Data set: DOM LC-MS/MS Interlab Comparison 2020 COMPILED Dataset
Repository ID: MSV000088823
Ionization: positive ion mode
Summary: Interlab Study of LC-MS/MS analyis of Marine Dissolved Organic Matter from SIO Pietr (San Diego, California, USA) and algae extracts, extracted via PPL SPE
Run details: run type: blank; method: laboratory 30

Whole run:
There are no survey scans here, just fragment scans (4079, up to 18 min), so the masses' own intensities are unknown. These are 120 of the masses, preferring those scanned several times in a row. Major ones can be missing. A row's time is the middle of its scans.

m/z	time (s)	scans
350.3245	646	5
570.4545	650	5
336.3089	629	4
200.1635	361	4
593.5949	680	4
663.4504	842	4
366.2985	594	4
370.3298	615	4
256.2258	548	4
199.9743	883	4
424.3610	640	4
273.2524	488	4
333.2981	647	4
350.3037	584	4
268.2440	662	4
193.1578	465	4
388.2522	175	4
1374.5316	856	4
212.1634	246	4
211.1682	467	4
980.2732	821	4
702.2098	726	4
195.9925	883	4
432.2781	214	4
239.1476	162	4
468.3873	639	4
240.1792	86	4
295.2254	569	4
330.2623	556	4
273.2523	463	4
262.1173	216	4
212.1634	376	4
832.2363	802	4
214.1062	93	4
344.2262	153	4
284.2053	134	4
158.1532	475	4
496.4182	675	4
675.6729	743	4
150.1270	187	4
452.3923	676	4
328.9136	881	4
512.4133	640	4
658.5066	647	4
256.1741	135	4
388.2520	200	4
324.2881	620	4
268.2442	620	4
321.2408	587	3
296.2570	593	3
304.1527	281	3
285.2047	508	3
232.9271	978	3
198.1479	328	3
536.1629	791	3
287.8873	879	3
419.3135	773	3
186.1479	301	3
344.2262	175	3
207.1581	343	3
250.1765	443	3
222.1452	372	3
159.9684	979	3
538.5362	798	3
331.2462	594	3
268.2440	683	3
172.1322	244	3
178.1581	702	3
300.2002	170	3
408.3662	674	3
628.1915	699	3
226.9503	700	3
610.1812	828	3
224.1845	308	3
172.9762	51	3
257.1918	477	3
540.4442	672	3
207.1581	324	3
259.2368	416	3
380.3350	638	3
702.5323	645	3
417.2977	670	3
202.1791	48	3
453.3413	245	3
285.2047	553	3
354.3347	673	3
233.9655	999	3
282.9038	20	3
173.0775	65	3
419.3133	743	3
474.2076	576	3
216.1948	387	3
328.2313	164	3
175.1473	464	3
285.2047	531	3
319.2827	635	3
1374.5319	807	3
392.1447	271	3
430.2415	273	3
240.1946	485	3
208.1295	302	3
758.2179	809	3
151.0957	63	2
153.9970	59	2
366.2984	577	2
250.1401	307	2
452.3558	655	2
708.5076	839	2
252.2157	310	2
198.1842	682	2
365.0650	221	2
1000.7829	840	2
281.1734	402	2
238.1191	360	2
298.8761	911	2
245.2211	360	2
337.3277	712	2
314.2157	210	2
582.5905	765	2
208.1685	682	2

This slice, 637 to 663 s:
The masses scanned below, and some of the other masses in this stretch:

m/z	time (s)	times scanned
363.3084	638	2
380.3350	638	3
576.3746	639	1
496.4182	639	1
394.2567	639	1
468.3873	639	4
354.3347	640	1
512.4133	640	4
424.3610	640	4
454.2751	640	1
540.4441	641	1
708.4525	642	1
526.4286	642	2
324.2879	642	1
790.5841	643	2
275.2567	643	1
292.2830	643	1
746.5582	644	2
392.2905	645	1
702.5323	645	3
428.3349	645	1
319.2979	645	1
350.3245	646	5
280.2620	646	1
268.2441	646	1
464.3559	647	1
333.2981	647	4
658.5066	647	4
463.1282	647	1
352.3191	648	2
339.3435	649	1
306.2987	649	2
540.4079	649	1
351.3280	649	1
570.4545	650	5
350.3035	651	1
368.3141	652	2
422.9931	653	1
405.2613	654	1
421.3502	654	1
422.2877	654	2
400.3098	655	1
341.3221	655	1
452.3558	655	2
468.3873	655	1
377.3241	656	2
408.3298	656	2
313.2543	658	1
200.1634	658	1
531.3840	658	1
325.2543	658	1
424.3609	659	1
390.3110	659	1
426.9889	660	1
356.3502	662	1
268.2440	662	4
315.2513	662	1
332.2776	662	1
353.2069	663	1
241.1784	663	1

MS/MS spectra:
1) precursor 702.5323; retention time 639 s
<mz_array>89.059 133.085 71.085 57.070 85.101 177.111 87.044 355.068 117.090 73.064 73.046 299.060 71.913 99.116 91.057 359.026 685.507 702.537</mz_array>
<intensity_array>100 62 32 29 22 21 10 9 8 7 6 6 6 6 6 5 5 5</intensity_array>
Likely formula C35H72O12 ([M+NH4]+, ion C35H76NO12+). Estimated probability 0.94.
Peak assignments: m/z 57.070 C4H9+ | m/z 71.085 C5H11+ | m/z 73.064 C4H9O+ | m/z 85.101 C6H13+ | m/z 87.044 C4H7O2+ | m/z 89.059 C4H9O2+ | m/z 99.116 C7H15+ | m/z 117.090 C6H13O2+ | m/z 133.085 C6H13O3+ | m/z 177.111 C8H17O4+ | m/z 685.507 C35H73O12+ (loss of NH3) | m/z 702.537 precursor

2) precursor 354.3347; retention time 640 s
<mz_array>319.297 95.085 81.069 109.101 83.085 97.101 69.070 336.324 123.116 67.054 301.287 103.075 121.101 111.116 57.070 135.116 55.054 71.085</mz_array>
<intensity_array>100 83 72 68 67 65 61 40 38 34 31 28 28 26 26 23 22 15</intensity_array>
Composition C22H44NO2+; not identified further. Estimated probability 1.00.
Peak assignments: m/z 55.054 C4H7+ | m/z 57.070 C4H9+ | m/z 67.054 C5H7+ | m/z 69.070 C5H9+ | m/z 71.085 C5H11+ | m/z 81.069 C6H9+ | m/z 83.085 C6H11+ | m/z 95.085 C7H11+ | m/z 97.101 C7H13+ | m/z 103.075 C5H11O2+ | m/z 109.101 C8H13+ | m/z 111.116 C8H15+ | m/z 121.101 C9H13+ | m/z 123.116 C9H15+ | m/z 135.116 C10H15+ | m/z 301.287 C22H37+ (loss of 2 H2O + NH3) | m/z 319.297 C22H39O+ (loss of H2O + NH3) | m/z 336.324 C22H42NO+ (loss of H2O)

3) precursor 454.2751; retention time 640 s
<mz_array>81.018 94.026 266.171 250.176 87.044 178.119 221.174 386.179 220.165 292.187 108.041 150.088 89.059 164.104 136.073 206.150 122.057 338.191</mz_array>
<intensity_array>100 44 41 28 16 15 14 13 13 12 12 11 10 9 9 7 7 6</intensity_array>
Best ion formula, uncertain: C22H41NNaO7+. Estimated probability 0.59.
Peak assignments: m/z 87.044 C4H7O2+ | m/z 89.059 C4H9O2+ | m/z 94.026 C3H5NNaO+ | m/z 108.041 C4H7NNaO+ | m/z 122.057 C5H9NNaO+ | m/z 136.073 C6H11NNaO+ | m/z 150.088 C7H13NNaO+ | m/z 164.104 C8H15NNaO+ | m/z 178.119 C9H17NNaO+ | m/z 206.150 C11H21NNaO+ | m/z 220.165 C12H23NNaO+ | m/z 221.174 C11H25O4+ | m/z 250.176 C13H25NNaO2+ | m/z 266.171 C13H25NNaO3+ (loss of C9H16O4) | m/z 292.187 C15H27NNaO3+ (loss of C7H14O4) | m/z 338.191 C16H29NNaO5+ (loss of C6H12O2)

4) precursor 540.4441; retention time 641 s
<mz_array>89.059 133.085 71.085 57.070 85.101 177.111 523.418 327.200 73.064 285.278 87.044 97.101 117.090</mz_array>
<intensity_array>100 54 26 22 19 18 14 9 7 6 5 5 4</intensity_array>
Likely formula C28H58O8 ([M+NH4]+, ion C28H62NO8+). Estimated probability 0.98. Likely class: Organooxygen compounds.
Peak assignments: m/z 57.070 C4H9+ | m/z 71.085 C5H11+ | m/z 73.064 C4H9O+ | m/z 85.101 C6H13+ | m/z 87.044 C4H7O2+ | m/z 97.101 C7H13+ | m/z 117.090 C6H13O2+ | m/z 285.278 C18H37O2+ | m/z 327.200 C14H31O8+ | m/z 523.418 C28H59O8+ (loss of NH3)
Candidates for C28H58O8 [M+NH4]+, with the chance of each: CCCCCCCCCCCCCCOCCOCCOCCOCCOCCOCCOCCO, p=48% | not listed, p=52%

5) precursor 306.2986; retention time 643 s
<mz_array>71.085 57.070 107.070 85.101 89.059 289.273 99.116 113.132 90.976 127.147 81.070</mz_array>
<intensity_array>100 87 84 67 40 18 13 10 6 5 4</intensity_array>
Likely formula C17H36O3 ([M+NH4]+, ion C17H40NO3+). Estimated probability 0.98. Likely class: Organooxygen compounds.
Peak assignments: m/z 57.070 C4H9+ | m/z 71.085 C5H11+ | m/z 81.070 C6H9+ | m/z 85.101 C6H13+ | m/z 99.116 C7H15+ | m/z 107.070 C4H11O3+ (loss of C13H29N) | m/z 113.132 C8H17+ | m/z 127.147 C9H19+ | m/z 289.273 C17H37O3+ (loss of NH3)
Candidates for C17H36O3 [M+NH4]+, with the chance of each: 2-(2-tridecoxyethoxy)ethanol, CCCCCCCCCCCCCOCCOCCO, p=16% | not listed, p=84%

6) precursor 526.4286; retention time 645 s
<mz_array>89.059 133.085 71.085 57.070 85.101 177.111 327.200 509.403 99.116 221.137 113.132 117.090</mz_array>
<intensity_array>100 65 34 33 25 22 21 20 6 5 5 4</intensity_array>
Tentatively CCCCCCCCCCCCCOCCOCCOCCOCCOCCOCCOCCO or a related isomer (C27H56O8, [M+NH4]+). Estimated probability 0.69. Likely class: Organooxygen compounds.
Peak assignments: m/z 57.070 C4H9+ | m/z 71.085 C5H11+ | m/z 85.101 C6H13+ | m/z 99.116 C7H15+ | m/z 113.132 C8H17+ | m/z 117.090 C6H13O2+ | m/z 327.200 C14H31O8+ (loss of C13H29N) | m/z 509.403 C27H57O8+ (loss of NH3)

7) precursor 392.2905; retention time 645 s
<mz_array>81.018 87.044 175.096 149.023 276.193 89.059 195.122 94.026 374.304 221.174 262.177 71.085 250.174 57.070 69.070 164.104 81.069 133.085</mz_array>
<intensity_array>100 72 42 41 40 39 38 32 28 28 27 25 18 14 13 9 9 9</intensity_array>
Candidate ion formulas, none certain: C20H43NO4P+ 0.12. Fragments with one fitting formula: 133.085 C6H13O3+, 89.059 C4H9O2+, 87.044 C4H7O2+, 81.069 C6H9+, 71.085 C5H11+, 69.070 C5H9+, 57.070 C4H9+.

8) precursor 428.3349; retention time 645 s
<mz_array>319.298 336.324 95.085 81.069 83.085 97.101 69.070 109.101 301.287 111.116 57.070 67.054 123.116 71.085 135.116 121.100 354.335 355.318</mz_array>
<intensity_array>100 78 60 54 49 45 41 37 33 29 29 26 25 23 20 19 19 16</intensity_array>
Composition C24H46NO5+; not identified further. Estimated probability 0.96.
Peak assignments: m/z 57.070 C4H9+ | m/z 67.054 C5H7+ | m/z 69.070 C5H9+ | m/z 71.085 C5H11+ | m/z 81.069 C6H9+ | m/z 83.085 C6H11+ | m/z 95.085 C7H11+ | m/z 97.101 C7H13+ | m/z 109.101 C8H13+ | m/z 111.116 C8H15+ | m/z 121.100 C9H13+ | m/z 123.116 C9H15+ | m/z 135.116 C10H15+ | m/z 301.287 C22H37+ | m/z 319.298 C22H39O+ (loss of C2H7NO4) | m/z 336.324 C22H42NO+ (loss of C2H4O4) | m/z 354.335 C22H44NO2+ (loss of C2H2O3) | m/z 355.318 C22H43O3+ (loss of C2H3NO2)

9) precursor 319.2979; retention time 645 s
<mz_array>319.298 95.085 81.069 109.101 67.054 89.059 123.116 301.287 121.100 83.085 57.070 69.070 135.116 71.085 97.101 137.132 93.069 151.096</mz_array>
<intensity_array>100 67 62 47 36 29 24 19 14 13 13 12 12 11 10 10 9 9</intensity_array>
Composition C22H39O+; not identified further. Estimated probability 1.00.
Peak assignments: m/z 57.070 C4H9+ | m/z 67.054 C5H7+ | m/z 69.070 C5H9+ | m/z 71.085 C5H11+ | m/z 81.069 C6H9+ | m/z 83.085 C6H11+ | m/z 93.069 C7H9+ | m/z 95.085 C7H11+ | m/z 97.101 C7H13+ | m/z 109.101 C8H13+ | m/z 121.100 C9H13+ (loss of C13H26O) | m/z 123.116 C9H15+ (loss of C13H24O) | m/z 135.116 C10H15+ (loss of C12H24O) | m/z 137.132 C10H17+ (loss of C12H22O) | m/z 301.287 C22H37+ (loss of H2O) | m/z 319.298 precursor

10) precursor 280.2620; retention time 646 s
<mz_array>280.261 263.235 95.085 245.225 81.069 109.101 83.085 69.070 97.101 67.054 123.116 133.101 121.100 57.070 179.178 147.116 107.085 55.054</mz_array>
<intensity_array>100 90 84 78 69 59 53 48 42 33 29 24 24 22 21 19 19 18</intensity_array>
A weak lead: FA 18:2 amide, C18H33NO, [M+H]+. Estimated probability 0.66.
Peak assignments: m/z 55.054 C4H7+ | m/z 57.070 C4H9+ | m/z 67.054 C5H7+ | m/z 69.070 C5H9+ | m/z 81.069 C6H9+ (loss of C12H25NO) | m/z 83.085 C6H11+ (loss of C12H23NO) | m/z 95.085 C7H11+ (loss of C11H23NO) | m/z 97.101 C7H13+ (loss of C11H21NO) | m/z 107.085 C8H11+ (loss of C10H23NO) | m/z 109.101 C8H13+ (loss of C10H21NO) | m/z 121.100 C9H13+ (loss of C9H21NO) | m/z 123.116 C9H15+ (loss of C9H19NO) | m/z 133.101 C10H13+ | m/z 147.116 C11H15+ | m/z 179.178 C13H23+ (loss of C5H11NO) | m/z 245.225 C18H29+ (loss of H2O + NH3) | m/z 263.235 C18H31O+ (loss of NH3) | m/z 280.261 precursor

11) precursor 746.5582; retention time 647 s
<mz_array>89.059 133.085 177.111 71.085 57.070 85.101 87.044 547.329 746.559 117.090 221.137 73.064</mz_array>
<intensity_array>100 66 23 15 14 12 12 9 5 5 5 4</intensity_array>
Likely formula C37H76O13 ([M+NH4]+, ion C37H80NO13+). Estimated probability 0.96. Likely class: Organooxygen compounds.
Peak assignments: m/z 57.070 C4H9+ | m/z 71.085 C5H11+ | m/z 73.064 C4H9O+ | m/z 85.101 C6H13+ | m/z 87.044 C4H7O2+ | m/z 89.059 C4H9O2+ | m/z 117.090 C6H13O2+ | m/z 133.085 C6H13O3+ | m/z 177.111 C8H17O4+ | m/z 221.137 C10H21O5+ | m/z 547.329 C24H51O13+ (loss of C13H29N) | m/z 746.559 precursor

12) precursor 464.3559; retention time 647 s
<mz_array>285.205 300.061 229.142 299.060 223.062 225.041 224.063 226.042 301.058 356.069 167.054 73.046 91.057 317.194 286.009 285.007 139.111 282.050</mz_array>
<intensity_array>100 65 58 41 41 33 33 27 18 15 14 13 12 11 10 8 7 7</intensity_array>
Fragments with one fitting formula: 139.111 C9H15O+.

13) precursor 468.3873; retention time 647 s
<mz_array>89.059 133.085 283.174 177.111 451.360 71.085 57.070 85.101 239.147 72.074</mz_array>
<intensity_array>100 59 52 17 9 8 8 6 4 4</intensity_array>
Likely formula C24H50O7 ([M+NH4]+, ion C24H54NO7+). Estimated probability 0.84.
Peak assignments: m/z 57.070 C4H9+ | m/z 71.085 C5H11+ | m/z 85.101 C6H13+ | m/z 239.147 C10H23O6+ | m/z 283.174 C12H27O7+ (loss of C12H27N) | m/z 451.360 C24H51O7+ (loss of NH3)
Candidates for C24H50O7 [M+NH4]+, with the chance of each: Hexaethylene glycol monododecyl ether, CCCCCCCCCCCCOCCOCCOCCOCCOCCOCCO, p=38% | CCCCCCCCCCC(C)OCCOCCOCCOCCOCCOCCO (in silico), p=5% | not listed, p=57%

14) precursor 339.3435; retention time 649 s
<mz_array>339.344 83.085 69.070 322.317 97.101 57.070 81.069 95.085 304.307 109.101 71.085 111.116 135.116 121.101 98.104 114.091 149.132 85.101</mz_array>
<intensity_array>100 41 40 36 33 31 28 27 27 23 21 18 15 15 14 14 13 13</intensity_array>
Likely formula C22H43NO ([M+H]+, ion C22H44NO+). What was isolated is the M+1 isotope of that ion. Estimated probability 0.72.

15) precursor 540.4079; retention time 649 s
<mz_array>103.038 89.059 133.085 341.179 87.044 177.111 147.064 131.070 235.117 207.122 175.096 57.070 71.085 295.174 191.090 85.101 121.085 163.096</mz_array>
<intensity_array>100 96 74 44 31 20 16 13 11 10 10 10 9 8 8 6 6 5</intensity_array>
Likely formula C27H54O9 ([M+NH4]+, ion C27H58NO9+). Estimated probability 0.95.
Peak assignments: m/z 57.070 C4H9+ | m/z 71.085 C5H11+ | m/z 85.101 C6H13+ | m/z 87.044 C4H7O2+ | m/z 89.059 C4H9O2+ | m/z 103.038 C4H7O3+ | m/z 121.085 C5H13O3+ | m/z 131.070 C6H11O3+ | m/z 133.085 C6H13O3+ | m/z 147.064 C6H11O4+ | m/z 163.096 C7H15O4+ | m/z 175.096 C8H15O4+ | m/z 177.111 C8H17O4+ | m/z 191.090 C8H15O5+ | m/z 207.122 C9H19O5+ | m/z 235.117 C10H19O6+ | m/z 295.174 C13H27O7+ | m/z 341.179 C14H29O9+ (loss of C13H29N)
Candidates for C27H54O9 [M+NH4]+, with the chance of each: CCCCCCCCCCCCCOCCOCCOCCOCCOCCOCCOCC(=O)O, p=27% | CCCCCCCCCCCCCOC(=O)COCCOCCOCCOCCOCCOCCO (in silico), p=3% | not listed, p=70%

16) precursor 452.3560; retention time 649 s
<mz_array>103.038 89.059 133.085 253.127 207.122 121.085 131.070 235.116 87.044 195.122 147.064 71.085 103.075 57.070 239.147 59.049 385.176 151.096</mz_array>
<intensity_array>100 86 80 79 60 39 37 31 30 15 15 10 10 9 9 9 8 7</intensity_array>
Likely formula C23H46O7 ([M+NH4]+, ion C23H50NO7+). Estimated probability 0.94. Likely class: Carboxylic acids and derivatives.
Peak assignments: m/z 57.070 C4H9+ | m/z 59.049 C3H7O+ | m/z 71.085 C5H11+ | m/z 87.044 C4H7O2+ | m/z 89.059 C4H9O2+ | m/z 103.038 C4H7O3+ | m/z 103.075 C5H11O2+ | m/z 121.085 C5H13O3+ | m/z 131.070 C6H11O3+ | m/z 133.085 C6H13O3+ | m/z 147.064 C6H11O4+ | m/z 151.096 C6H15O4+ | m/z 195.122 C8H19O5+ | m/z 207.122 C9H19O5+ | m/z 235.116 C10H19O6+ | m/z 239.147 C10H23O6+ | m/z 253.127 C10H21O7+ (loss of C13H29N)

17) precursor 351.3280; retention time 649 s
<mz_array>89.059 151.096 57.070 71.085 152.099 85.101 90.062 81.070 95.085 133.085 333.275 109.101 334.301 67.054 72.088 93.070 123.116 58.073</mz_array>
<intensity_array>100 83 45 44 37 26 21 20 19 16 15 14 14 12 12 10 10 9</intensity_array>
Likely formula C19H40O4 ([M+NH4]+, ion C19H44NO4+). Estimated probability 0.88. Likely class: Organooxygen compounds. What was isolated is the M+1 isotope of that ion.

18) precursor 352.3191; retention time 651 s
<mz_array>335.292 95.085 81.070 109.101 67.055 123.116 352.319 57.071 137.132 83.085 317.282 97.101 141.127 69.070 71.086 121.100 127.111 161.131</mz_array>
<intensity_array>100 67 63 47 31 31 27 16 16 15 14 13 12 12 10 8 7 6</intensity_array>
A weak lead: FA 22:3, C22H38O2, [M+NH4]+. Estimated probability 0.51.
Peak assignments: m/z 57.071 C4H9+ | m/z 67.055 C5H7+ | m/z 69.070 C5H9+ | m/z 71.086 C5H11+ | m/z 81.070 C6H9+ | m/z 83.085 C6H11+ | m/z 95.085 C7H11+ | m/z 97.101 C7H13+ | m/z 109.101 C8H13+ | m/z 121.100 C9H13+ | m/z 123.116 C9H15+ | m/z 127.111 C8H15O+ | m/z 137.132 C10H17+ | m/z 141.127 C9H17O+ | m/z 161.131 C12H17+ | m/z 317.282 C22H37O+ (loss of H2O + NH3) | m/z 335.292 C22H39O2+ (loss of NH3) | m/z 352.319 precursor

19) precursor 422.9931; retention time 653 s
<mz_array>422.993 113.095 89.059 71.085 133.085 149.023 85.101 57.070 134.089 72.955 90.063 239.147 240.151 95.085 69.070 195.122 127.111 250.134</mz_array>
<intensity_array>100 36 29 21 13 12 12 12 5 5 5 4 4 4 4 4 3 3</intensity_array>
Candidate ion formulas, none certain: C14H17BrClN2O6+ 0.11. Fragments with one fitting formula: 133.085 C6H13O3+, 127.111 C8H15O+, 113.095 C7H13O+, 95.085 C7H11+, 89.059 C4H9O2+, 85.101 C6H13+, 71.085 C5H11+, 69.070 C5H9+, 57.070 C4H9+.

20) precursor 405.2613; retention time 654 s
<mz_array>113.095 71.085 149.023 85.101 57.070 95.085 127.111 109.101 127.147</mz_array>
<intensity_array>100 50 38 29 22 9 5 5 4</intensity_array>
Best ion formula, uncertain: C24H37O5+. Estimated probability 0.68.
Peak assignments: m/z 57.070 C4H9+ | m/z 71.085 C5H11+ | m/z 85.101 C6H13+ | m/z 95.085 C7H11+ | m/z 109.101 C8H13+ | m/z 113.095 C7H13O+ | m/z 127.111 C8H15O+ | m/z 127.147 C9H19+ | m/z 149.023 C8H5O3+

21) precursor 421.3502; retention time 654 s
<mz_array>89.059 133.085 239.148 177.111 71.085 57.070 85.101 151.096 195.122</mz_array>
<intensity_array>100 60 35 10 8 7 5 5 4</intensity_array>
Likely formula C23H48O6 ([M+H]+, ion C23H49O6+). Estimated probability 0.98. Likely class: Organooxygen compounds.
Peak assignments: m/z 57.070 C4H9+ | m/z 71.085 C5H11+ | m/z 85.101 C6H13+ | m/z 151.096 C6H15O4+ | m/z 195.122 C8H19O5+ | m/z 239.148 C10H23O6+ (loss of C13H26)
Candidates for C23H48O6 [M+H]+, with the chance of each: 2-[2-[2-[2-(2-tridecoxyethoxy)ethoxy]ethoxy]ethoxy]ethanol, CCCCCCCCCCCCCOCCOCCOCCOCCOCCO, p=16% | CCCCCCCCCCCC(C)OCCOCCOCCOCCOCCO (in silico), p=8% | not listed, p=76%

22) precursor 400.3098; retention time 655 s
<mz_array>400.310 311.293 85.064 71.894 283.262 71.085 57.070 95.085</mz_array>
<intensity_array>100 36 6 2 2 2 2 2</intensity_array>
Fragments with one fitting formula: 85.064 C5H9O+, 71.085 C5H11+.

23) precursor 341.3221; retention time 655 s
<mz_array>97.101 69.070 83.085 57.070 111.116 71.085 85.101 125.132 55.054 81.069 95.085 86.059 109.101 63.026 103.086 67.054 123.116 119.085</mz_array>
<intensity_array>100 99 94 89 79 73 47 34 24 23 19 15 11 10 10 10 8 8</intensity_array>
Best ion formula, uncertain: C22H45S+. Estimated probability 0.63.
Peak assignments: m/z 55.054 C4H7+ | m/z 57.070 C4H9+ | m/z 63.026 C2H7S+ | m/z 67.054 C5H7+ | m/z 69.070 C5H9+ | m/z 71.085 C5H11+ | m/z 81.069 C6H9+ | m/z 83.085 C6H11+ | m/z 85.101 C6H13+ | m/z 95.085 C7H11+ | m/z 97.101 C7H13+ | m/z 109.101 C8H13+ | m/z 111.116 C8H15+ | m/z 123.116 C9H15+ | m/z 125.132 C9H17+
Candidates, with the chance of each: 1-ethylsulfanyl-3,7,11,15-tetramethylhexadec-2-ene, CCSCC=C(C)CCCC(C)CCCC(C)CCCC(C)C as [M+H]+, p=11% | CC(=CC[S+](C)C)CCCC(C)CCCC(C)CCCC(C)C as [M]+, p=7% | not listed, p=82%

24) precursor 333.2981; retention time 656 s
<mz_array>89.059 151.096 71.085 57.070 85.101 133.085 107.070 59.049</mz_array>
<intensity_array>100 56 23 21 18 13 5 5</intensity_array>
Tentatively 2-[2-(2-tridecoxyethoxy)ethoxy]ethanol, CCCCCCCCCCCCCOCCOCCOCCO or a related isomer (C19H40O4, [M+H]+). Estimated probability 0.64. Likely class: Organooxygen compounds.
Peak assignments: m/z 57.070 C4H9+ | m/z 59.049 C3H7O+ | m/z 71.085 C5H11+ | m/z 85.101 C6H13+ | m/z 107.070 C4H11O3+ | m/z 151.096 C6H15O4+ (loss of C13H26)

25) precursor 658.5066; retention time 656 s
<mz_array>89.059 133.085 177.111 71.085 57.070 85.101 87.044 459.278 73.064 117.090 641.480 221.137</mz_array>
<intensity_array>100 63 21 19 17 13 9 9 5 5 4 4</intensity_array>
Tentatively C13-Alcohol-10-ethoxylate, CCCCCCCCCCCCCOCCOCCOCCOCCOCCOCCOCCOCCOCCOCCO or a related isomer (C33H68O11, [M+NH4]+). Estimated probability 0.53. Likely class: Organooxygen compounds.
Peak assignments: m/z 57.070 C4H9+ | m/z 71.085 C5H11+ | m/z 73.064 C4H9O+ | m/z 85.101 C6H13+ | m/z 87.044 C4H7O2+ | m/z 89.059 C4H9O2+ | m/z 117.090 C6H13O2+ | m/z 133.085 C6H13O3+ | m/z 177.111 C8H17O4+ | m/z 221.137 C10H21O5+ | m/z 459.278 C20H43O11+ (loss of C13H29N) | m/z 641.480 C33H69O11+ (loss of NH3)
Candidates for C33H68O11 [M+NH4]+, with the chance of each: C13-Alcohol-10-ethoxylate, CCCCCCCCCCCCCOCCOCCOCCOCCOCCOCCOCCOCCOCCOCCO, p=38% | CC(C)CCCCCCCCCCOCCOCCOCCOCCOCCOCCOCCOCCOCCOCCO, p=4% | not listed, p=58%

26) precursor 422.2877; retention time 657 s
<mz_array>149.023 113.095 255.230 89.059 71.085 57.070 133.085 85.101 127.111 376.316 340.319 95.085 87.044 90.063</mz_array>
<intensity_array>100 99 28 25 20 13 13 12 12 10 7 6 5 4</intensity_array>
Best ion formula, uncertain: C24H40NO5+. Estimated probability 0.81.
Peak assignments: m/z 57.070 C4H9+ | m/z 71.085 C5H11+ | m/z 85.101 C6H13+ | m/z 87.044 C4H7O2+ | m/z 95.085 C7H11+ | m/z 113.095 C7H13O+ | m/z 127.111 C8H15O+ | m/z 149.023 C8H5O3+ | m/z 255.230 C16H31O2+ (loss of C8H9NO3)

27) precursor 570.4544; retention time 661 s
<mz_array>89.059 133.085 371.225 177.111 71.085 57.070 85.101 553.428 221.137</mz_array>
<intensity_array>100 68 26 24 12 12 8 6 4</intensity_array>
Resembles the [M+NH4]+ spectrum of Polidocanol (CCCCCCCCCCCCOCCOCCOCCOCCOCCOCCOCCOCCOCCO, m/z 600.4681); the precursor differs by -CH2O. Likely C29H60O9, observed as [M+NH4]+. The link is tentative.
Peak assignments: m/z 57.070 C4H9+ | m/z 71.085 C5H11+ | m/z 85.101 C6H13+ | m/z 89.059 C4H9O2+ | m/z 133.085 C6H13O3+ | m/z 177.111 C8H17O4+ | m/z 221.137 C10H21O5+ | m/z 553.428 C29H61O9+ (loss of NH3)

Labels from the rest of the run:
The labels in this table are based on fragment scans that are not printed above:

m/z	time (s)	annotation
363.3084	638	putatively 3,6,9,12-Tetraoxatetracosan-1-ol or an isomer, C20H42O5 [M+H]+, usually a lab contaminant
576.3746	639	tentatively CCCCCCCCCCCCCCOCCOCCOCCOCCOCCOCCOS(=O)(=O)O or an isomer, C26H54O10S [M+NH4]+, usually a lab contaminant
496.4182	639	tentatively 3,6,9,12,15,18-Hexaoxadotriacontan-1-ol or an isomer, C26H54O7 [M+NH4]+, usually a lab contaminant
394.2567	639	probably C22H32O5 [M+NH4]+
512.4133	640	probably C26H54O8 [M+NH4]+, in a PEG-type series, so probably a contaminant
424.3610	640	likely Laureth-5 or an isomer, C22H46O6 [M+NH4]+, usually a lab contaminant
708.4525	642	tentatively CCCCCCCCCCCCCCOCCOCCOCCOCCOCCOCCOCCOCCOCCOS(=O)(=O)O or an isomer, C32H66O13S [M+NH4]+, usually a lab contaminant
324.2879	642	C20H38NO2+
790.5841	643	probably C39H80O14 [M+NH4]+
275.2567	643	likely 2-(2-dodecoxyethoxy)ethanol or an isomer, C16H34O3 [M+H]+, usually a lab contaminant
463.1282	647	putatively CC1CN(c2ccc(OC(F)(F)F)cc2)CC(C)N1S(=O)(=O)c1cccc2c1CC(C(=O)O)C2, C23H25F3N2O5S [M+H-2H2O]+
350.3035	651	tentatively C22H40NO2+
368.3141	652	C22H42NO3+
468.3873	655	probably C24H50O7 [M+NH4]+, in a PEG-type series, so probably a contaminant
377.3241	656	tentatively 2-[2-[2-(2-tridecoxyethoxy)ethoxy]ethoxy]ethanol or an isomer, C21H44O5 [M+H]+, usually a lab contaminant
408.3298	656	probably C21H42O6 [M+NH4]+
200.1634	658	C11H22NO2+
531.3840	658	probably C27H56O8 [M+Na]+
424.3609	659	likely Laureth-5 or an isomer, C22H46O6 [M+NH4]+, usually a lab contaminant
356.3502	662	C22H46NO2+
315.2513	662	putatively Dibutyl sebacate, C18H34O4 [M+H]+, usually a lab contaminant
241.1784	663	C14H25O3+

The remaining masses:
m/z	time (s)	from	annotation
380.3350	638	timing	probably [M+NH4]+ of the molecule that gives 363.3084 (putatively 3,6,9,12-Tetraoxatetracosan-1-ol or an isomer), usually a lab contaminant
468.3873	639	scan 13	probably C24H50O7 [M+NH4]+, in a PEG-type series, so probably a contaminant
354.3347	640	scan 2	C22H44NO2+
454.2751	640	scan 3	tentatively C22H41NNaO7+
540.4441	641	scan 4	probably C28H58O8 [M+NH4]+, in a PEG-type series, so probably a contaminant
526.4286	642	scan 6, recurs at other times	tentatively CCCCCCCCCCCCCOCCOCCOCCOCCOCCOCCOCCO or an isomer, C27H56O8 [M+NH4]+, usually a lab contaminant (perhaps background, or a peak's tail)
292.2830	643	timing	probably [M+NH4]+ of the molecule that gives 275.2567 (likely 2-(2-dodecoxyethoxy)ethanol or an isomer), usually a lab contaminant
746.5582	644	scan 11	probably C37H76O13 [M+NH4]+
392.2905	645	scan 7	unknown
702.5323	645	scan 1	probably C35H72O12 [M+NH4]+
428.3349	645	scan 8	C24H46NO5+
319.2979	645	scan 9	C22H39O+
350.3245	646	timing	probably [M+NH4]+ of the molecule that gives 333.2981 (tentatively 2-[2-(2-tridecoxyethoxy)ethoxy]ethanol or an isomer), usually a lab contaminant
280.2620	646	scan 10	tentatively FA 18:2 amide, C18H33NO [M+H]+
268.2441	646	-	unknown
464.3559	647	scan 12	unknown
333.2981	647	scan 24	tentatively 2-[2-(2-tridecoxyethoxy)ethoxy]ethanol or an isomer, C19H40O4 [M+H]+, usually a lab contaminant
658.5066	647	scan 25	tentatively C13-Alcohol-10-ethoxylate or an isomer, C33H68O11 [M+NH4]+, usually a lab contaminant
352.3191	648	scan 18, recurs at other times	tentatively FA 22:3, C22H38O2 [M+NH4]+ (perhaps background, or a peak's tail)
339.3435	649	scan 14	perhaps an isotope peak of C22H44NO+
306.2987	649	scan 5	probably C17H36O3 [M+NH4]+
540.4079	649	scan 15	probably C27H54O9 [M+NH4]+
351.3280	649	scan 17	perhaps an isotope peak of C19H44NO4+
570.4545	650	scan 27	probably C29H60O9 [M+NH4]+
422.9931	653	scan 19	unknown
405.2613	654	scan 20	tentatively C24H37O5+
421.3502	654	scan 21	probably C23H48O6 [M+H]+
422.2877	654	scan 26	tentatively C24H40NO5+
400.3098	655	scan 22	unknown
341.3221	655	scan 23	tentatively C22H45S+
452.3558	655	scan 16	probably C23H46O7 [M+NH4]+
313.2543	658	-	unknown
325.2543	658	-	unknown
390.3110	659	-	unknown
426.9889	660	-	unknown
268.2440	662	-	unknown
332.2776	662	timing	probably [M+NH4]+ of the molecule that gives 315.2513 (putatively Dibutyl sebacate), usually a lab contaminant
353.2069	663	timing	probably [M+K]+ of the molecule that gives 315.2513 (putatively Dibutyl sebacate), usually a lab contaminant

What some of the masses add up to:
- At 638 s, 2 masses probably come from one molecule, putatively 3,6,9,12-Tetraoxatetracosan-1-ol or an isomer (C20H42O5), usually a lab contaminant: 363.3084 [M+H]+ and 380.3350 [M+NH4]+.
- At 643 s, 2 masses probably come from one molecule, likely 2-(2-dodecoxyethoxy)ethanol or an isomer (C16H34O3), usually a lab contaminant: 275.2567 [M+H]+ and 292.2830 [M+NH4]+.
- At 647 s, 2 masses probably come from one molecule, tentatively 2-[2-(2-tridecoxyethoxy)ethoxy]ethanol or an isomer (C19H40O4), usually a lab contaminant: 333.2981 [M+H]+ and 350.3245 [M+NH4]+.
- At 662 s, 3 masses probably come from one molecule, putatively Dibutyl sebacate (C18H34O4), usually a lab contaminant: 315.2513 [M+H]+, 332.2776 [M+NH4]+ and 353.2069 [M+K]+.